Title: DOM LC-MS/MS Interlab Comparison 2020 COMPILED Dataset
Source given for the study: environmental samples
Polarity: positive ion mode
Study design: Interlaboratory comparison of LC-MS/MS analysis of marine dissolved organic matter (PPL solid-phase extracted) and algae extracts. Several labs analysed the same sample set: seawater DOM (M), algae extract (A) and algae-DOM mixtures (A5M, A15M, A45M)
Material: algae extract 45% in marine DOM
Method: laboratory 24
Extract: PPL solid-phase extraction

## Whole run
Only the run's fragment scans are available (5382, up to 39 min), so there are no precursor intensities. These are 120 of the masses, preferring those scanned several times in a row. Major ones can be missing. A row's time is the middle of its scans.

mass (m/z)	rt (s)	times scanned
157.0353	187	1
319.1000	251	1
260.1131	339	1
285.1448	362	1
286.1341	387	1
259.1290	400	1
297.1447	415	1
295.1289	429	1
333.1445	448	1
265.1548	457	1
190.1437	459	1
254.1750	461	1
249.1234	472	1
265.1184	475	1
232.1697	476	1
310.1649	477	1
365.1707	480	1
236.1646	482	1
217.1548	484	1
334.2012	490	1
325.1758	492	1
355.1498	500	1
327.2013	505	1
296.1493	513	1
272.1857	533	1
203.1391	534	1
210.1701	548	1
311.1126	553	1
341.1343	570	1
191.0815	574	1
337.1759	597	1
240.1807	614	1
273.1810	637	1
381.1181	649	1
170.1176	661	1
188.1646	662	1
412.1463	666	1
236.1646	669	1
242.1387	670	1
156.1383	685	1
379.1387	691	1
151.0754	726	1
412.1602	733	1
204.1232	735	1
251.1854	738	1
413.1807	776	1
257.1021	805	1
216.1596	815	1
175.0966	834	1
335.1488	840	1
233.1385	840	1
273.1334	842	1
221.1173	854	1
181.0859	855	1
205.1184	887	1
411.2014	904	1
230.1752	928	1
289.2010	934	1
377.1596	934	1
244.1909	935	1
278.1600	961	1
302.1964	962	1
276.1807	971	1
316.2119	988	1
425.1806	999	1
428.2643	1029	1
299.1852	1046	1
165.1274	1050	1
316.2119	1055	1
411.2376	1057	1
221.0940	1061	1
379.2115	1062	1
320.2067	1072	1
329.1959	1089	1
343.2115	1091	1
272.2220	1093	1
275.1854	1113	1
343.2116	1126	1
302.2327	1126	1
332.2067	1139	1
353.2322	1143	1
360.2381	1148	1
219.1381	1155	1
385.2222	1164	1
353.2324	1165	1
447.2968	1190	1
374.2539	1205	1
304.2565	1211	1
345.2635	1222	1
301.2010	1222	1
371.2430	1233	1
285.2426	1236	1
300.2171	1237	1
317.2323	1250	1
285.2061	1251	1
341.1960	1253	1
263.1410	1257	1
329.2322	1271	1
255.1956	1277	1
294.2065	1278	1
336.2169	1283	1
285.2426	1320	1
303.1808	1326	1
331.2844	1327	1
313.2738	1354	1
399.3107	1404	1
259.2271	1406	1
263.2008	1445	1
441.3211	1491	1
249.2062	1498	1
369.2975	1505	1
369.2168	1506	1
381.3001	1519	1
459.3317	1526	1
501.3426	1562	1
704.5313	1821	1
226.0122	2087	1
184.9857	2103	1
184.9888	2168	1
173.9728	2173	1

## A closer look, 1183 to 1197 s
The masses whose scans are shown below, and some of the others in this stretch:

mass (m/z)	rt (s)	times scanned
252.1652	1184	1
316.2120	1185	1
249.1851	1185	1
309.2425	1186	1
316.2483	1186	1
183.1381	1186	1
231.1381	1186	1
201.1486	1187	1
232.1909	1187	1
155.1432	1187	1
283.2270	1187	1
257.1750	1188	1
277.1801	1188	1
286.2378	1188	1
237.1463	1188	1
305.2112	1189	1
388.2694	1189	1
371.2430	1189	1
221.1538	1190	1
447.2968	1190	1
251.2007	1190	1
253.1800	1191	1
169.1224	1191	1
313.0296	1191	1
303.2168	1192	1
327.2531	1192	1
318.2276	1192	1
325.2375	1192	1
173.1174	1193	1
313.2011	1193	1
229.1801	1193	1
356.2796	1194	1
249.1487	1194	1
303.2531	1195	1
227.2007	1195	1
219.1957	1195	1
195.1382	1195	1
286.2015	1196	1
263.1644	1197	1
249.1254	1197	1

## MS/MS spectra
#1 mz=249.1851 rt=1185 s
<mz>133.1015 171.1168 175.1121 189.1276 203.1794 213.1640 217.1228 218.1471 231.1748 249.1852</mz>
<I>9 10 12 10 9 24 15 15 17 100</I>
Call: Composition C16H25O2+; not identified further.
Annotated peaks:
133.1015 = C10H13+
171.1168 = C13H15+
175.1121 = C12H15O+
189.1276 = C13H17O+
203.1794 = C15H23+
213.1640 = C16H21+
231.1748 = C16H23O+
249.1852 = precursor

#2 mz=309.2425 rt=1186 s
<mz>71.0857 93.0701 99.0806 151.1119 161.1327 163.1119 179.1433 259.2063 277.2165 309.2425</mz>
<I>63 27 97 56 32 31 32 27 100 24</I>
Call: Tentatively the lipid FA 18:3;O methyl ester (C19H32O3, [M+H]+).
Annotated peaks:
71.0857 = C5H11+
93.0701 = C7H9+
99.0806 = C6H11O+
151.1119 = C10H15O+
161.1327 = C12H17+
163.1119 = C11H15O+
179.1433 = C12H19O+
259.2063 = C18H27O+
277.2165 = C18H29O2+
309.2425 = precursor

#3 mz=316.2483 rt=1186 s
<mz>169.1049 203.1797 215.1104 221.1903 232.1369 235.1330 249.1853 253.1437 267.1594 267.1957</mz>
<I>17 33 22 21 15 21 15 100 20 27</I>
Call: Likely formula C17H30O4 ([M+NH4]+, ion C17H34NO4+). Some main peaks are unassigned, so the spectrum may be mixed.

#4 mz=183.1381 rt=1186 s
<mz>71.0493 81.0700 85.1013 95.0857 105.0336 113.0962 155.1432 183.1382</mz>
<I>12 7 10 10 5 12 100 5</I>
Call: Composition C11H19O2+; not identified further.
Annotated peaks:
71.0493 = C4H7O+
81.0700 = C6H9+
85.1013 = C6H13+
95.0857 = C7H11+
113.0962 = C7H13O+
155.1432 = C10H19O+
183.1382 = precursor

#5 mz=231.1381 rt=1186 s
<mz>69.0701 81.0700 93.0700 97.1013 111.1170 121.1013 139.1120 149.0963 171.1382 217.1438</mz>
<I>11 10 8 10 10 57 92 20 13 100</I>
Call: Composition C15H19O2+; not identified further.
Annotated peaks:
69.0701 = C5H9+
81.0700 = C6H9+
93.0700 = C7H9+
97.1013 = C7H13+
111.1170 = C8H15+
121.1013 = C9H13+
139.1120 = C9H15O+
149.0963 = C10H13O+

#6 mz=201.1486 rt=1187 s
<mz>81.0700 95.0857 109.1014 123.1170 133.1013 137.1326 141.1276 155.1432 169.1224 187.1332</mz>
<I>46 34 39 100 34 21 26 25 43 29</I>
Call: Likely formula C11H20O3 ([M+H]+, ion C11H21O3+).
Annotated peaks:
81.0700 = C6H9+
95.0857 = C7H11+
109.1014 = C8H13+
123.1170 = C9H15+
133.1013 = C10H13+
137.1326 = C10H17+
141.1276 = C9H17O+
155.1432 = C10H19O+
169.1224 = C10H17O2+
187.1332 = C10H19O3+

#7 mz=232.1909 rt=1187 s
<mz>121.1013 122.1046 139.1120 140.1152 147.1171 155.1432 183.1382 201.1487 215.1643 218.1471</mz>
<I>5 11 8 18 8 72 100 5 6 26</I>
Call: Likely formula C12H22O3 ([M+NH4]+, ion C12H26NO3+).
Annotated peaks:
121.1013 = C9H13+
139.1120 = C9H15O+
147.1171 = C11H15+
155.1432 = C10H19O+
183.1382 = C11H19O2+
201.1487 = C11H21O3+
215.1643 = C12H23O3+

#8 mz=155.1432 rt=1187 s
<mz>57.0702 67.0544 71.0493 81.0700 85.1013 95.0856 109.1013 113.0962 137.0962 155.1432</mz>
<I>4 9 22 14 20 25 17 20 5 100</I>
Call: Composition C10H19O+; not identified further. Possibly formed in the source.
Annotated peaks:
57.0702 = C4H9+
67.0544 = C5H7+
71.0493 = C4H7O+
81.0700 = C6H9+
85.1013 = C6H13+
95.0856 = C7H11+
109.1013 = C8H13+
113.0962 = C7H13O+
155.1432 = precursor

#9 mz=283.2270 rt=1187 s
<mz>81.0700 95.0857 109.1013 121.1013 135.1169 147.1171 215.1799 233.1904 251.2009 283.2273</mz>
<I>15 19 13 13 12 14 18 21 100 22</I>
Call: Composition C17H31O3+; not identified further.
Annotated peaks:
81.0700 = C6H9+
95.0857 = C7H11+
109.1013 = C8H13+
121.1013 = C9H13+
135.1169 = C10H15+
147.1171 = C11H15+
215.1799 = C16H23+
233.1904 = C16H25O+
251.2009 = C16H27O2+
283.2273 = precursor

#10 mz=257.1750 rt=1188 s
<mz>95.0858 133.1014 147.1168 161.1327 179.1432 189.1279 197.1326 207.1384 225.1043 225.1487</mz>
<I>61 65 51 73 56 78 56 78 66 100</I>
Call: Composition C14H25O4+; not identified further.
Annotated peaks:
95.0858 = C7H11+
133.1014 = C10H13+
147.1168 = C11H15+
161.1327 = C12H17+
179.1432 = C12H19O+
189.1279 = C13H17O+
207.1384 = C13H19O2+
225.1487 = C13H21O3+

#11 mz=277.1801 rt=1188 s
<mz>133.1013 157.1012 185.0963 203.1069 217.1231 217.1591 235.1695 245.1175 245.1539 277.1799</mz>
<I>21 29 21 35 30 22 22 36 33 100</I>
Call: Composition C17H25O3+; not identified further.
Annotated peaks:
133.1013 = C10H13+
157.1012 = C12H13+
203.1069 = C13H15O2+
217.1231 = C14H17O2+
217.1591 = C15H21O+
235.1695 = C15H23O2+
245.1539 = C16H21O2+
277.1799 = precursor

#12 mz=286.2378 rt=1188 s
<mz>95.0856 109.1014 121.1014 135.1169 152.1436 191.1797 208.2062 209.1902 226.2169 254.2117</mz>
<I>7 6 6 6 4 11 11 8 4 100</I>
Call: Likely formula C16H31NO3 ([M+H]+, ion C16H32NO3+).
Annotated peaks:
95.0856 = C7H11+
109.1014 = C8H13+
121.1014 = C9H13+
135.1169 = C10H15+
152.1436 = C10H18N+
191.1797 = C14H23+
208.2062 = C14H26N+
209.1902 = C14H25O+
226.2169 = C14H28NO+
254.2117 = C15H28NO2+

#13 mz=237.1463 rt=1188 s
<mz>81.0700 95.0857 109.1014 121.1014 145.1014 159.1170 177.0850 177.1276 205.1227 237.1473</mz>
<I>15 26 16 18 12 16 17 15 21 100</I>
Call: Likely formula C12H22O3 ([M+Na]+, ion C12H22NaO3+). This ion alone may not settle the call.
Annotated peaks:
81.0700 = C6H9+
95.0857 = C7H11+
109.1014 = C8H13+
121.1014 = C9H13+
145.1014 = C11H13+
159.1170 = C12H15+
177.1276 = C12H17O+
237.1473 = precursor

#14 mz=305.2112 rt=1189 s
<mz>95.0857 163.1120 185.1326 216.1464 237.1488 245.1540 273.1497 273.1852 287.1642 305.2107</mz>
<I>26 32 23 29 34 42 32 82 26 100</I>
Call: Composition C19H29O3+; not identified further.
Annotated peaks:
95.0857 = C7H11+
163.1120 = C11H15O+
185.1326 = C14H17+
237.1488 = C14H21O3+
245.1540 = C16H21O2+
273.1852 = C18H25O2+
305.2107 = precursor

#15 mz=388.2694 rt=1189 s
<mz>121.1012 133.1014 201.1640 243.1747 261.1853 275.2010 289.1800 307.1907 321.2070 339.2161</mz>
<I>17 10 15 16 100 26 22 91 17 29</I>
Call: Likely formula C20H34O6 ([M+NH4]+, ion C20H38NO6+).
Annotated peaks:
121.1012 = C9H13+
133.1014 = C10H13+
201.1640 = C15H21+
243.1747 = C17H23O+
261.1853 = C17H25O2+
275.2010 = C18H27O2+
289.1800 = C18H25O3+
307.1907 = C18H27O4+
321.2070 = C19H29O4+
339.2161 = C19H31O5+

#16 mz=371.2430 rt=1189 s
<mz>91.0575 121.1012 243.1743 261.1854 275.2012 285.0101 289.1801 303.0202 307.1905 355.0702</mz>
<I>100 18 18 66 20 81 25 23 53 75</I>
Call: Comes out with scan 15, and the two masses fit one molecule, C20H34O6, as [M+NH4]+ there and [M+H]+ here. That would make the ion C20H35O6+.
Annotated peaks:
121.1012 = C9H13+
243.1743 = C17H23O+
261.1854 = C17H25O2+
275.2012 = C18H27O2+
289.1801 = C18H25O3+
307.1905 = C18H27O4+

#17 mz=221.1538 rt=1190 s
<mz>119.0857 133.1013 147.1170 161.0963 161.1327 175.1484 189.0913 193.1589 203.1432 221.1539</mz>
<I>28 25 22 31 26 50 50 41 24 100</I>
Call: Composition C14H21O2+; not identified further.
Annotated peaks:
119.0857 = C9H11+
133.1013 = C10H13+
147.1170 = C11H15+
161.0963 = C11H13O+
161.1327 = C12H17+
175.1484 = C13H19+
193.1589 = C13H21O+
203.1432 = C14H19O+
221.1539 = precursor

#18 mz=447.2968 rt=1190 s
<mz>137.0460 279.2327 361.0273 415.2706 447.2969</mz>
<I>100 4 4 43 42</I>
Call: Ranked ion formulas (unconfirmed): C24H39N4O4+ 0.46. Mass differences fit CH4O to 415.2706. By mass alone: 137.0460 C5H5N4O+.

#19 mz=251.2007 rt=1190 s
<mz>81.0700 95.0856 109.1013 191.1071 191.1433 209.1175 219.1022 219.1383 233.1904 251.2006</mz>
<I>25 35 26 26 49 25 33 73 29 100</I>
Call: Composition C16H27O2+; not identified further.
Annotated peaks:
81.0700 = C6H9+
95.0856 = C7H11+
109.1013 = C8H13+
191.1433 = C13H19O+
233.1904 = C16H25O+
251.2006 = precursor

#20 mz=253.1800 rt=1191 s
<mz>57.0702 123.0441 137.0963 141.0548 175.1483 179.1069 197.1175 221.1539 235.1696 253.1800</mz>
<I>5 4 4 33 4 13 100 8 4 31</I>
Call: Composition C15H25O3+; not identified further. Possibly formed in the source.
Annotated peaks:
57.0702 = C4H9+
137.0963 = C9H13O+
141.0548 = C7H9O3+
175.1483 = C13H19+
179.1069 = C11H15O2+
197.1175 = C11H17O3+
221.1539 = C14H21O2+
253.1800 = precursor

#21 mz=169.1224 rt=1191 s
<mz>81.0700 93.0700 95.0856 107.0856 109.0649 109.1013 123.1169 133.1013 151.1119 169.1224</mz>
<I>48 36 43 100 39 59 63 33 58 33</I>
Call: Composition C10H17O2+; not identified further.
Annotated peaks:
81.0700 = C6H9+
93.0700 = C7H9+
95.0856 = C7H11+
107.0856 = C8H11+
109.0649 = C7H9O+
109.1013 = C8H13+
123.1169 = C9H15+
133.1013 = C10H13+
151.1119 = C10H15O+
169.1224 = precursor

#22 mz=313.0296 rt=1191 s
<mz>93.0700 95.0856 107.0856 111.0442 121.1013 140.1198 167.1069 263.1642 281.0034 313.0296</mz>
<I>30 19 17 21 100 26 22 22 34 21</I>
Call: Ranked ion formulas (unconfirmed): C11H14BrN4O2+ 0.37. Mass differences fit CH4O to 281.0034. By mass alone: 111.0442 C6H7O2+, 107.0856 C8H11+, 95.0856 C7H11+, 93.0700 C7H9+.

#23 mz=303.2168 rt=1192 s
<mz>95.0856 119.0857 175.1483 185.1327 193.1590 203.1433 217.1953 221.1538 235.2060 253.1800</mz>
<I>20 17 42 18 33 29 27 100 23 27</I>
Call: Likely formula C16H30O5 ([M+H]+, ion C16H31O5+).
Annotated peaks:
95.0856 = C7H11+
119.0857 = C9H11+
175.1483 = C13H19+
185.1327 = C14H17+
193.1590 = C13H21O+
203.1433 = C14H19O+
221.1538 = C14H21O2+
253.1800 = C15H25O3+

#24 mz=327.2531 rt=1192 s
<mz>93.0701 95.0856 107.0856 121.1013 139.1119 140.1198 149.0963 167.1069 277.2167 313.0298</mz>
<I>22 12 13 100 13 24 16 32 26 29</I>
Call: Likely formula C19H34O4 ([M+H]+, ion C19H35O4+).
Annotated peaks:
93.0701 = C7H9+
95.0856 = C7H11+
107.0856 = C8H11+
121.1013 = C9H13+
139.1119 = C9H15O+
149.0963 = C10H13O+
167.1069 = C10H15O2+
277.2167 = C18H29O2+

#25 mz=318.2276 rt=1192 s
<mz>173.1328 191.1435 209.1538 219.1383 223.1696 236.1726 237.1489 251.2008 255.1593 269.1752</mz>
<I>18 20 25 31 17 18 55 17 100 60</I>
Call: Likely formula C16H28O5 ([M+NH4]+, ion C16H32NO5+).
Annotated peaks:
173.1328 = C13H17+
191.1435 = C13H19O+
209.1538 = C13H21O2+
219.1383 = C14H19O2+
223.1696 = C14H23O2+
237.1489 = C14H21O3+
255.1593 = C14H23O4+
269.1752 = C15H25O4+

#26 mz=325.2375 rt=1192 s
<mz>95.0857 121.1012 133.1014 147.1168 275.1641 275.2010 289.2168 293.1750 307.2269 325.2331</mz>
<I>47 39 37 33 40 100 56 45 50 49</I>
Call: Composition C19H33O4+; not identified further.
Annotated peaks:
95.0857 = C7H11+
121.1012 = C9H13+
133.1014 = C10H13+
147.1168 = C11H15+
275.2010 = C18H27O2+
289.2168 = C19H29O2+
307.2269 = C19H31O3+

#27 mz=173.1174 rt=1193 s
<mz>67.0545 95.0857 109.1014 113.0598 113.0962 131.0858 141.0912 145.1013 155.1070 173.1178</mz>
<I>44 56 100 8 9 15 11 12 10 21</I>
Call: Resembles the [M+H]+ spectrum of FA 9:2 (m/z 155.1067); the precursor differs by +H2O. Ion formula C9H17O3+. The scaffold is a hypothesis.
Annotated peaks:
67.0545 = C5H7+
95.0857 = C7H11+
109.1014 = C8H13+
113.0598 = C6H9O2+
113.0962 = C7H13O+
155.1070 = C9H15O2+
173.1178 = precursor

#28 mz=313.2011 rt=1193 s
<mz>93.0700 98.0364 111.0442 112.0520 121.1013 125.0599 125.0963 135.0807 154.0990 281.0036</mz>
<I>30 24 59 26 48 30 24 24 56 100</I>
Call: Ion formula probably C17H29O5+.
Annotated peaks:
93.0700 = C7H9+
111.0442 = C6H7O2+
121.1013 = C9H13+
125.0599 = C7H9O2+
125.0963 = C8H13O+
135.0807 = C9H11O+

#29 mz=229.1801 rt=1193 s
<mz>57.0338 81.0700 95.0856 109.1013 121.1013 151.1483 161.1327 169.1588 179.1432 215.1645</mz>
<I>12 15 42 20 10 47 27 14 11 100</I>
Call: Likely formula C13H24O3 ([M+H]+, ion C13H25O3+).
Annotated peaks:
57.0338 = C3H5O+
81.0700 = C6H9+
95.0856 = C7H11+
109.1013 = C8H13+
121.1013 = C9H13+
151.1483 = C11H19+
161.1327 = C12H17+
169.1588 = C11H21O+
179.1432 = C12H19O+
215.1645 = C12H23O3+

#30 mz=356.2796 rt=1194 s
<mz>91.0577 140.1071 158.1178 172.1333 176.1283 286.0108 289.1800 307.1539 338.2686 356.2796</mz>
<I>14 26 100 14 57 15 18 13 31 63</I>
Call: Likely formula C20H37NO4 ([M+H]+, ion C20H38NO4+).
Annotated peaks:
140.1071 = C8H14NO+
158.1178 = C8H16NO2+
172.1333 = C9H18NO2+
176.1283 = C8H18NO3+
338.2686 = C20H36NO3+
356.2796 = precursor

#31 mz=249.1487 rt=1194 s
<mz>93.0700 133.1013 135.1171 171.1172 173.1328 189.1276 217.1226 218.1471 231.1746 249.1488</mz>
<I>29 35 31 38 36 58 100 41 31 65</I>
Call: Composition C15H21O3+; not identified further.
Annotated peaks:
93.0700 = C7H9+
133.1013 = C10H13+
135.1171 = C10H15+
171.1172 = C13H15+
173.1328 = C13H17+
189.1276 = C13H17O+
217.1226 = C14H17O2+
249.1488 = precursor

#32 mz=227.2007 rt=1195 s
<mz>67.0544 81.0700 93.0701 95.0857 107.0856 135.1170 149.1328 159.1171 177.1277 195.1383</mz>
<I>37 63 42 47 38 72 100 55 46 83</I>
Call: Likely formula C14H26O2 ([M+H]+, ion C14H27O2+). This scan alone may not settle the call.
Annotated peaks:
67.0544 = C5H7+
81.0700 = C6H9+
93.0701 = C7H9+
95.0857 = C7H11+
107.0856 = C8H11+
149.1328 = C11H17+

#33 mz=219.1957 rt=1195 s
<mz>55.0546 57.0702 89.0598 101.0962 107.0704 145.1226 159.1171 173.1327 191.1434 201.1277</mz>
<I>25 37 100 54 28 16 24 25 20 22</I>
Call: Likely formula C12H26O3 ([M+H]+, ion C12H27O3+).
Annotated peaks:
55.0546 = C4H7+
57.0702 = C4H9+
101.0962 = C6H13O+
107.0704 = C4H11O3+
145.1226 = C8H17O2+

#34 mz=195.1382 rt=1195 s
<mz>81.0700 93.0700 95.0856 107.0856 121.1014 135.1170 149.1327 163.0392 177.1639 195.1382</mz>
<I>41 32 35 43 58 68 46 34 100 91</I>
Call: Composition C12H19O2+; not identified further.
Annotated peaks:
81.0700 = C6H9+
93.0700 = C7H9+
95.0856 = C7H11+
107.0856 = C8H11+
121.1014 = C9H13+
135.1170 = C10H15+
149.1327 = C11H17+
195.1382 = precursor

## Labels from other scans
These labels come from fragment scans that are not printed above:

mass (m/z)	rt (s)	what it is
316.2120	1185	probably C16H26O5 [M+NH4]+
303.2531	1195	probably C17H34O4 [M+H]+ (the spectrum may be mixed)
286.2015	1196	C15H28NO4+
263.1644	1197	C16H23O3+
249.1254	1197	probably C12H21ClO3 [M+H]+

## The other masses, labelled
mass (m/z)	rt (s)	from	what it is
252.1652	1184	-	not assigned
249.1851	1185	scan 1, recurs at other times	C16H25O2+ (perhaps background, or a peak's tail)
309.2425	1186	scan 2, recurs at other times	tentatively FA 18:3;O methyl ester, C19H32O3 [M+H]+ (perhaps background, or a peak's tail)
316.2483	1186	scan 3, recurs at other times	probably C17H30O4 [M+NH4]+ (the spectrum may be mixed) (perhaps background, or a peak's tail)
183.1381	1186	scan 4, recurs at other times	C11H19O2+ (perhaps background, or a peak's tail)
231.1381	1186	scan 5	C15H19O2+
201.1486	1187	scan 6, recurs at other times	probably C11H20O3 [M+H]+ (perhaps background, or a peak's tail)
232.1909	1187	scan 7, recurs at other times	probably C12H22O3 [M+NH4]+ (perhaps background, or a peak's tail)
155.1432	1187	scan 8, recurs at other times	C10H19O+ (perhaps background, or a peak's tail)
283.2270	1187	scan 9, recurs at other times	C17H31O3+ (perhaps background, or a peak's tail)
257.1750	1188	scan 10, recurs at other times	C14H25O4+ (perhaps background, or a peak's tail)
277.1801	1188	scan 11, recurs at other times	C17H25O3+ (perhaps background, or a peak's tail)
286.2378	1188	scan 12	probably C16H31NO3 [M+H]+
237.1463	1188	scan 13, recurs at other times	probably C12H22O3 [M+Na]+ (perhaps background, or a peak's tail)
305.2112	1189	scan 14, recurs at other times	C19H29O3+ (perhaps background, or a peak's tail)
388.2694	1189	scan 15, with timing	probably [M+NH4]+ of the molecule that gives 371.2430 (C20H34O6)
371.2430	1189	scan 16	probably C20H34O6 [M+H]+
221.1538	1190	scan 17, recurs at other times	C14H21O2+ (perhaps background, or a peak's tail)
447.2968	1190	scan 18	not assigned
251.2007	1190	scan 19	C16H27O2+
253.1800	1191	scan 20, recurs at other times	C15H25O3+ (perhaps background, or a peak's tail)
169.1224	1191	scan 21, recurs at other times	C10H17O2+ (perhaps background, or a peak's tail)
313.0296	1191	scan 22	not assigned
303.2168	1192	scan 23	probably C16H30O5 [M+H]+
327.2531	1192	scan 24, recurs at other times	probably C19H34O4 [M+H]+ (perhaps background, or a peak's tail)
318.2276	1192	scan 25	probably C16H28O5 [M+NH4]+
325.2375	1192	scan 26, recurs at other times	C19H33O4+ (perhaps background, or a peak's tail)
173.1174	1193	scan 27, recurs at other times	C9H17O3+ (perhaps background, or a peak's tail)
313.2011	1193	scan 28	tentatively C17H29O5+
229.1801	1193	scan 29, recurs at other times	probably C13H24O3 [M+H]+ (perhaps background, or a peak's tail)
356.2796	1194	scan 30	probably C20H37NO4 [M+H]+
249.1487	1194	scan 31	C15H21O3+
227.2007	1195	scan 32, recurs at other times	probably C14H26O2 [M+H]+ (perhaps background, or a peak's tail)
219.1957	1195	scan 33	probably C12H26O3 [M+H]+
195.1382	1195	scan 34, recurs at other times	C12H19O2+ (perhaps background, or a peak's tail)

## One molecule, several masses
- At 1189 s, 2 masses probably come from one molecule, C20H34O6: 371.2430 [M+H]+ and 388.2694 [M+NH4]+.